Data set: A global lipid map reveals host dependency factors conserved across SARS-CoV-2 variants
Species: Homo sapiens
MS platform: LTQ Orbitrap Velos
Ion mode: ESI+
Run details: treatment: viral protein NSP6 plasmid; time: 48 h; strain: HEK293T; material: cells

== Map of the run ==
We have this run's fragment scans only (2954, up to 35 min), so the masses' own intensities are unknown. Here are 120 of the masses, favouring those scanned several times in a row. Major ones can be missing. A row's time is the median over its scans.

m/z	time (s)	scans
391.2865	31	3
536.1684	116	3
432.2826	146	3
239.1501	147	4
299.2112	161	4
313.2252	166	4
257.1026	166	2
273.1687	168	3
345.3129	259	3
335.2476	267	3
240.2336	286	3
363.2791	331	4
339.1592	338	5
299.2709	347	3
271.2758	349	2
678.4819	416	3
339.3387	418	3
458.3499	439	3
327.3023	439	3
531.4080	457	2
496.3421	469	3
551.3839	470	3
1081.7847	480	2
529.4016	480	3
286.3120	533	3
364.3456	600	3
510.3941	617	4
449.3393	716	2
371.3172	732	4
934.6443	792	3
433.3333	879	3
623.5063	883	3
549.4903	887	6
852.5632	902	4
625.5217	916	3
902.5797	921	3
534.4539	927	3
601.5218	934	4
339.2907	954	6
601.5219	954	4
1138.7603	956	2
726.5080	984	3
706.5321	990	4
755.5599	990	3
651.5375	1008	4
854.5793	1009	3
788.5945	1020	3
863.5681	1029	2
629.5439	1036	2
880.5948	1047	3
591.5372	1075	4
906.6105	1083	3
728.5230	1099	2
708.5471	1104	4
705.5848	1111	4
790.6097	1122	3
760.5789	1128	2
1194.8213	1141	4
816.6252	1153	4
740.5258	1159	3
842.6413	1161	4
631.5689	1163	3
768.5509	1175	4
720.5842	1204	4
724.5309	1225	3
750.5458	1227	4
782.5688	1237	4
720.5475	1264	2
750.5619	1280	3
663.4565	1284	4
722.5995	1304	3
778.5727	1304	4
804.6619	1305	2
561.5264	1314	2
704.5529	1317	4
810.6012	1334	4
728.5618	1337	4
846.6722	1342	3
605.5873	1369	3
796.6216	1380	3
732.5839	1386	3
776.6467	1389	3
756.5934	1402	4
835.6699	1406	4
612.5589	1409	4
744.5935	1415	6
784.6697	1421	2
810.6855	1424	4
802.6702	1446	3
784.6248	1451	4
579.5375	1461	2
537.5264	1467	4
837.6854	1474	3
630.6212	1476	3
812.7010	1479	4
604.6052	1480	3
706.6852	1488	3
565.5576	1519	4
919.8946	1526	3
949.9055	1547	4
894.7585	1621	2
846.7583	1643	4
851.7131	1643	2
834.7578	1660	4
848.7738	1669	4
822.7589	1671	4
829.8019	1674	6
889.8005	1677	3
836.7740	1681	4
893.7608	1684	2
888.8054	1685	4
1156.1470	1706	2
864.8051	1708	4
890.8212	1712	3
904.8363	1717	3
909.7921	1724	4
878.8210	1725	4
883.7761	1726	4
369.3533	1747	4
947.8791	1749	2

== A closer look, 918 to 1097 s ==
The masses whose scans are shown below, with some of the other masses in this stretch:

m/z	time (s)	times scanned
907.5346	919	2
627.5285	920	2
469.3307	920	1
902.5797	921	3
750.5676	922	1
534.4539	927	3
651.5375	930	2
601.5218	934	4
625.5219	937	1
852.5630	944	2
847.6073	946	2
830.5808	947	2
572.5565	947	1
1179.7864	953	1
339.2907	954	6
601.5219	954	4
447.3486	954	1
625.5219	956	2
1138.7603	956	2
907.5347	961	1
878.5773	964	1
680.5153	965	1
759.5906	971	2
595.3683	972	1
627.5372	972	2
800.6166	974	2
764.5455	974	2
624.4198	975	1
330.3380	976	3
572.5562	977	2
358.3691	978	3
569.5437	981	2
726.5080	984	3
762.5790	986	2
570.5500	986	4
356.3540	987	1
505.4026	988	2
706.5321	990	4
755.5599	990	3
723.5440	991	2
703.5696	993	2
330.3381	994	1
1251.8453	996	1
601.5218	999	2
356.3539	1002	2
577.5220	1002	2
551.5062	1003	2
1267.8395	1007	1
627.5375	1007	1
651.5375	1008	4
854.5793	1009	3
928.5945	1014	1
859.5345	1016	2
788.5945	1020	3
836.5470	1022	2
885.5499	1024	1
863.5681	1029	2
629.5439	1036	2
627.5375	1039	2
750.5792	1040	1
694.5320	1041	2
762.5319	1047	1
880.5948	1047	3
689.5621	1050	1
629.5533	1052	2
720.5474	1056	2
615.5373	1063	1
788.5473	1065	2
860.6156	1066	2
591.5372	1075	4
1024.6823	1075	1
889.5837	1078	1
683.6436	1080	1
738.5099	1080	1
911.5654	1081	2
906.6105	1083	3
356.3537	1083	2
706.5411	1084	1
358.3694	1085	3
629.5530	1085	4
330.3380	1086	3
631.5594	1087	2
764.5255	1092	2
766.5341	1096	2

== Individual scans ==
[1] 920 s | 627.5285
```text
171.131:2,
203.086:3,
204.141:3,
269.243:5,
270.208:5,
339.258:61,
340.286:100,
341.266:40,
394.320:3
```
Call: Ion formula probably C41H69O4+. What was isolated is the M+2 isotope of that ion.

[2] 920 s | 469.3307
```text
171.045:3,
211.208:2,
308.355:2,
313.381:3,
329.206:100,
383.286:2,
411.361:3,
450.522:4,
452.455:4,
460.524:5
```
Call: Ion formula probably C28H46NaO4+. This scan alone may not settle the call.

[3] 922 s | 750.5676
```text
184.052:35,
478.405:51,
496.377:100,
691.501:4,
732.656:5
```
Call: A weak lead: PC 32:0;O, C40H80NO9P, [M+H]+. This scan alone may not settle the call. Confidence 0.54.
Fragment ions:
  496.377 C25H55NO6P+
  478.405 C26H57NO4P+
  184.052 C12H8O2+•

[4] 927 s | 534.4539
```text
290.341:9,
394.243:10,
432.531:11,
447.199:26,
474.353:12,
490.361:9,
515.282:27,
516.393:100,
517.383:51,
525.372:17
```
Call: The ion is C33H60NO4+. This scan alone may not settle the call. Much of the strong signal is not assigned to this ion.

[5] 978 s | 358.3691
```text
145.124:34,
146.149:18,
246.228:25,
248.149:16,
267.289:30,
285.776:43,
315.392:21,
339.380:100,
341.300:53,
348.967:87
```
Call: Ion formula probably C22H48NO2+. This scan alone may not settle the call. Much of the strong signal is not assigned to this ion.

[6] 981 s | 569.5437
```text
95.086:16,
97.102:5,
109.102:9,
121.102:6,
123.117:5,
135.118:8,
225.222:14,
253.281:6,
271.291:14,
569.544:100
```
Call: Small ions: 135.118 C10H15+, 123.117 C9H15+, 121.102 C9H13+, 109.102 C8H13+, 97.102 C7H13+, 95.086 C7H11+.

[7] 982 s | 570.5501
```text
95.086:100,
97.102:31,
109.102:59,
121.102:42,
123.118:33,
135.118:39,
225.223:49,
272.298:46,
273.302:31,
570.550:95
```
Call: Small ions: 135.118 C10H15+, 123.118 C9H15+, 121.102 C9H13+, 109.102 C8H13+, 97.102 C7H13+, 95.086 C7H11+.

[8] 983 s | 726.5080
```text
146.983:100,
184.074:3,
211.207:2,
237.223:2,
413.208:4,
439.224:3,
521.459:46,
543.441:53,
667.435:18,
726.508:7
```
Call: C38H74NNaO8P+; most likely C38H74NO8P as [M+Na]+. No structure assigned. Confidence 0.87.
Fragment ions:
  726.508 precursor
  667.435 C35H65NaO8P+
  543.441 C33H60NaO4+
  521.459 C33H61O4+
  146.983 C2H5NaO4P+

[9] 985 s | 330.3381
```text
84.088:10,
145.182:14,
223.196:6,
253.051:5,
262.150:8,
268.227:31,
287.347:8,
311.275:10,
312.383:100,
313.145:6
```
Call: The ion is C20H44NO2+. This scan alone may not settle the call. Much of the strong signal is not assigned to this ion.

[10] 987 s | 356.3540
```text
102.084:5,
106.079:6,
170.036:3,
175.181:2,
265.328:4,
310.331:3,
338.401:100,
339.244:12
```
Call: Ion formula probably C22H46NO2+. Much of the strong signal is not assigned to this ion.

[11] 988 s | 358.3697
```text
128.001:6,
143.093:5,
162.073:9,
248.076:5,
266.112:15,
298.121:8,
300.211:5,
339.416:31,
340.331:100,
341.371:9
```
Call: Ion formula probably C22H48NO2+. This scan alone may not settle the call.

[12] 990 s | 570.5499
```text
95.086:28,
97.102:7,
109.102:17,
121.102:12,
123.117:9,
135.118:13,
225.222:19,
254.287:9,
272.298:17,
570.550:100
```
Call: Ion formula probably C35H72NO4+. This scan alone may not settle the call. Confidence 0.64.
Fragment ions:
  570.550 precursor
  225.222 C15H29O+
  135.118 C10H15+
  123.117 C9H15+
  121.102 C9H13+
  109.102 C8H13+
  97.102 C7H13+
  95.086 C7H11+

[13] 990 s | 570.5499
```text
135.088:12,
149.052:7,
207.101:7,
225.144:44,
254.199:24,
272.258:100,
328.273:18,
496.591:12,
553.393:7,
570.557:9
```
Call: Ion formula probably C35H72NO4+. This scan alone may not settle the call.

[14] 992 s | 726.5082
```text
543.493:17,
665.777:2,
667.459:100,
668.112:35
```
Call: C38H74NNaO8P+; most likely C38H74NO8P as [M+Na]+. No structure assigned. This scan alone may not settle the call. Confidence 0.81.
Fragment ions:
  543.493 C33H68O3P+

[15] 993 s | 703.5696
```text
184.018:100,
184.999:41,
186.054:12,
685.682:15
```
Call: Ion formula probably C47H75O4+. This scan alone may not settle the call. Much of the strong signal is not assigned to this ion.

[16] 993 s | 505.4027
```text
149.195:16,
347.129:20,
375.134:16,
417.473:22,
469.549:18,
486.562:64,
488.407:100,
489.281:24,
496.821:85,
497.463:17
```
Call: Ion formula probably C30H53N2O4+. This scan alone may not settle the call.

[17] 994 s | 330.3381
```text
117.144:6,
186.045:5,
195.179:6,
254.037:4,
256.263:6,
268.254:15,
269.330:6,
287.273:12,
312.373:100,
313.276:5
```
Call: Ion formula probably C20H44NO2+. Much of the strong signal is not assigned to this ion.

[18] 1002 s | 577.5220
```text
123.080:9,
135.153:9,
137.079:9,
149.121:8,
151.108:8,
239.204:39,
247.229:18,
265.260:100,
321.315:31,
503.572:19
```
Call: Ion formula probably C37H69O4+. This scan alone may not settle the call. Much of the strong signal is not assigned to this ion.

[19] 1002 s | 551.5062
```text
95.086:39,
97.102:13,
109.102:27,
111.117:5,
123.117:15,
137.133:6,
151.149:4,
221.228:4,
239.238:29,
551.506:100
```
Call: The ion is C35H67O4+. Confidence 1.00.
Fragment ions:
  551.506 precursor
  239.238 C16H31O+
  221.228 C16H29+
  151.149 C11H19+
  137.133 C10H17+
  123.117 C9H15+
  111.117 C8H15+
  109.102 C8H13+
  97.102 C7H13+
  95.086 C7H11+

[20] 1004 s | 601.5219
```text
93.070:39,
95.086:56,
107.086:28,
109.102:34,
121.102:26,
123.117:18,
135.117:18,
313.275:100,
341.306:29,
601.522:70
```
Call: Ion formula probably C39H69O4+.
Fragment ions:
  601.522 precursor
  341.306 C21H41O3+
  313.275 C19H37O3+
  135.117 C10H15+
  123.117 C9H15+
  121.102 C9H13+
  109.102 C8H13+
  107.086 C8H11+
  95.086 C7H11+
  93.070 C7H9+

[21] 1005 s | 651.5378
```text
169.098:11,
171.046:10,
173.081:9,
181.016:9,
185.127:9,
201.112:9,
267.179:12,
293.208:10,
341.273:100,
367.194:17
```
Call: Ion formula probably C43H71O4+. This scan alone may not settle the call. Much of the strong signal is not assigned to this ion.

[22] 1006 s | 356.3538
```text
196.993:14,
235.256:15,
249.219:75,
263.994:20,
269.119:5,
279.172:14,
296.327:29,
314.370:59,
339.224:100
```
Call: Ion formula probably C22H46NO2+. Much of the strong signal is not assigned to this ion.

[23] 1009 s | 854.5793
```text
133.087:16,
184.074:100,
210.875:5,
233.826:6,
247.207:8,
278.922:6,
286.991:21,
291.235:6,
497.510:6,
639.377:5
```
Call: Ion formula probably C43H85NO13P+. This scan alone may not settle the call. Confidence 0.73.
Fragment ions:
  497.510 C36H65+
  247.207 C17H27O+
  184.074 C5H15NO4P+
  133.087 C6H13O3+

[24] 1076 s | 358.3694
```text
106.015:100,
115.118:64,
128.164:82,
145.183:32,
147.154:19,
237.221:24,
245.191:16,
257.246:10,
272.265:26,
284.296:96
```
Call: Ion formula probably C22H48NO2+. Much of the strong signal is not assigned to this ion.

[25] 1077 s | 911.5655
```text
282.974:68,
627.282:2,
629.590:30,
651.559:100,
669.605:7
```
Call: A weak lead: PI 40:6, C49H83O13P, [M+H]+. This scan alone may not settle the call. Confidence 0.69.
Fragment ions:
  651.559 C40H75O6+
  629.590 C42H77O3+

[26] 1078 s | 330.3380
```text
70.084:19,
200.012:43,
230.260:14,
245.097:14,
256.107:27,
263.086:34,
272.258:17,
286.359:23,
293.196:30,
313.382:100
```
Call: Ion formula probably C20H44NO2+. Much of the strong signal is not assigned to this ion.

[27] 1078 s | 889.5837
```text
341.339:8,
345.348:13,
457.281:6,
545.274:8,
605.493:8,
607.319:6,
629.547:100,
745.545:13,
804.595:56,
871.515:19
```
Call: Probably PI 38:3, C47H85O13P, as [M+H]+.

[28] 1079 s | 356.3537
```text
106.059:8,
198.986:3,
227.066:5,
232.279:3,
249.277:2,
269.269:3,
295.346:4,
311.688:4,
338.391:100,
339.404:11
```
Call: The ion is C22H46NO2+. This scan alone may not settle the call. Much of the strong signal is not assigned to this ion.

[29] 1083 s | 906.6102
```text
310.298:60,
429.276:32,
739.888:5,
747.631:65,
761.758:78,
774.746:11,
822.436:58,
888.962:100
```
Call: Ion formula probably C47H89NO13P+. This scan alone may not settle the call. Much of the strong signal is not assigned to this ion.

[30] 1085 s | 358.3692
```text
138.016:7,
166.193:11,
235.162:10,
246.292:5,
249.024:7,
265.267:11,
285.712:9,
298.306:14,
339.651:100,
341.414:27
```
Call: Ion formula probably C22H48NO2+. This scan alone may not settle the call. Much of the strong signal is not assigned to this ion.

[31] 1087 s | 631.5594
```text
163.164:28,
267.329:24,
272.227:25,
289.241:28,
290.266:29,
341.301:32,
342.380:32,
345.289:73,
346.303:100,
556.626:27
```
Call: Unknown.

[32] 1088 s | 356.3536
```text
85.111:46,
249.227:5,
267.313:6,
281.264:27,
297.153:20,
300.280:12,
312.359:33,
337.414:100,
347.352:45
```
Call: Ion formula probably C22H46NO2+. Much of the strong signal is not assigned to this ion.

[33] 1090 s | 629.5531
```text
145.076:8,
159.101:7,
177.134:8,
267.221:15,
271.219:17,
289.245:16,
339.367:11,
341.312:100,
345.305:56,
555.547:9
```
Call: Ion formula probably C41H73O4+. This scan alone may not settle the call. Much of the strong signal is not assigned to this ion.

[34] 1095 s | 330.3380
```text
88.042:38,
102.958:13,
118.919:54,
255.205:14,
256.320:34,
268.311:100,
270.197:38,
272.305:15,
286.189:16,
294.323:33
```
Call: Ion formula probably C20H44NO2+. Much of the strong signal is not assigned to this ion.

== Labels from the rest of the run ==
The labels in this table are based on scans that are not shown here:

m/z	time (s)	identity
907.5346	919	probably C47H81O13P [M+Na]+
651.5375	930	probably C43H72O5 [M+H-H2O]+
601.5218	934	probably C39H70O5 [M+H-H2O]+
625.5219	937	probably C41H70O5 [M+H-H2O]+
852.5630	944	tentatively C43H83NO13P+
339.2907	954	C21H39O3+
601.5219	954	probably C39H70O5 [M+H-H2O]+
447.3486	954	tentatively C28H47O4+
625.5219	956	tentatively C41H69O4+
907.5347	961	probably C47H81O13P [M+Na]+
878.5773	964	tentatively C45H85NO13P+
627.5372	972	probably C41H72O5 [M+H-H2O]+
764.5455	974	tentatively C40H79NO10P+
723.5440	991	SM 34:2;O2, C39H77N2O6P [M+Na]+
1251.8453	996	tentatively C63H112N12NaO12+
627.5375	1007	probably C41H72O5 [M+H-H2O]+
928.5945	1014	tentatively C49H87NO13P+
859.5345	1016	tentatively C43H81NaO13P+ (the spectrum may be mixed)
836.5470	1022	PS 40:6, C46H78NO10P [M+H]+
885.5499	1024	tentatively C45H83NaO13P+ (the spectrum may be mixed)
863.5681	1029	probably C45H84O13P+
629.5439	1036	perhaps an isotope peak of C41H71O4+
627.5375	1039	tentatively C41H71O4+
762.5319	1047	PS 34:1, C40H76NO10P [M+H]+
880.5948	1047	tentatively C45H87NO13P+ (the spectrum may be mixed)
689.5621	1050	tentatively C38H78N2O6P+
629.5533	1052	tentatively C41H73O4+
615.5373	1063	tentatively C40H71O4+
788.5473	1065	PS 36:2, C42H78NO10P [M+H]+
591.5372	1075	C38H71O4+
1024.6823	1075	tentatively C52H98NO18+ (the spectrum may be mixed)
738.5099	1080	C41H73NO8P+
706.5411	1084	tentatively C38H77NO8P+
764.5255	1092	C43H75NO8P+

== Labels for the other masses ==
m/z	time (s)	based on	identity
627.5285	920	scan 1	perhaps an isotope peak of C41H69O4+
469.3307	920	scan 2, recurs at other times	tentatively C28H46NaO4+ (perhaps background, or a peak's tail)
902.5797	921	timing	probably [M+NH4]+ of the molecule that gives 907.5346 (C47H81O13P)
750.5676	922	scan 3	tentatively PC 32:0;O, C40H80NO9P [M+H]+
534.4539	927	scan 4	probably C33H60NO4+ (the spectrum may be mixed)
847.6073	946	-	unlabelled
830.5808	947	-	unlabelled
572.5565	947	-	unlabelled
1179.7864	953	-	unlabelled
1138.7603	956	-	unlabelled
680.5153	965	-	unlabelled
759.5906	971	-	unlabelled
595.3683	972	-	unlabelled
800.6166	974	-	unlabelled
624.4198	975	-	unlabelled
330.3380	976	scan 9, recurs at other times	probably C20H44NO2+ (the spectrum may be mixed) (perhaps background, or a peak's tail)
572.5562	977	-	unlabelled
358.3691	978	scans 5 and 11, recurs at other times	tentatively C22H48NO2+ (the spectrum may be mixed) (perhaps background, or a peak's tail)
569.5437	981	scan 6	unlabelled
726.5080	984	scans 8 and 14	probably C38H74NO8P [M+Na]+
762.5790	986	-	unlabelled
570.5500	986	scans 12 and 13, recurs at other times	tentatively C35H72NO4+ (perhaps background, or a peak's tail)
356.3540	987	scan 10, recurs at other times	tentatively C22H46NO2+ (the spectrum may be mixed) (perhaps background, or a peak's tail)
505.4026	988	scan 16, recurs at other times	tentatively C30H53N2O4+ (perhaps background, or a peak's tail)
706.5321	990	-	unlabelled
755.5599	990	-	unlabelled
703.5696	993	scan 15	tentatively C47H75O4+ (the spectrum may be mixed)
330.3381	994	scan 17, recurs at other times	tentatively C20H44NO2+ (the spectrum may be mixed) (perhaps background, or a peak's tail)
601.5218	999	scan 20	tentatively C39H69O4+
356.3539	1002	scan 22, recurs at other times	tentatively C22H46NO2+ (the spectrum may be mixed) (perhaps background, or a peak's tail)
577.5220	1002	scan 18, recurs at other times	tentatively C37H69O4+ (the spectrum may be mixed) (perhaps background, or a peak's tail)
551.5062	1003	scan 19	C35H67O4+
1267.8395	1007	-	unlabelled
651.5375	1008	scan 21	tentatively C43H71O4+ (the spectrum may be mixed)
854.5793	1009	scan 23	tentatively C43H85NO13P+
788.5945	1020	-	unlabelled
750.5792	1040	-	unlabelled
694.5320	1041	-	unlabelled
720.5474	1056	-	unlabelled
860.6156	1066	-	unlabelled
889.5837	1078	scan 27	likely PI 38:3, C47H85O13P [M+H]+
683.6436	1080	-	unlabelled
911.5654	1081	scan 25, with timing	tentatively PI 40:6, C49H83O13P [M+H]+, though it may just be [M+Na]+ of the molecule that gives 889.5837 (likely PI 38:3)
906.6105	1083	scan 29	tentatively C47H89NO13P+ (the spectrum may be mixed)
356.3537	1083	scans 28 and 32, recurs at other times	probably C22H46NO2+ (the spectrum may be mixed) (perhaps background, or a peak's tail)
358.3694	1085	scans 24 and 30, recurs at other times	tentatively C22H48NO2+ (the spectrum may be mixed) (perhaps background, or a peak's tail)
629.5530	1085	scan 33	tentatively C41H73O4+ (the spectrum may be mixed)
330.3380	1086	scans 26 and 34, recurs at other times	tentatively C20H44NO2+ (the spectrum may be mixed) (perhaps background, or a peak's tail)
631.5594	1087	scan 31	unlabelled
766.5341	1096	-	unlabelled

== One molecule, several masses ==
- At 919 s, 2 masses probably come from one molecule, C47H81O13P: 907.5346 [M+Na]+ and 902.5797 [M+NH4]+.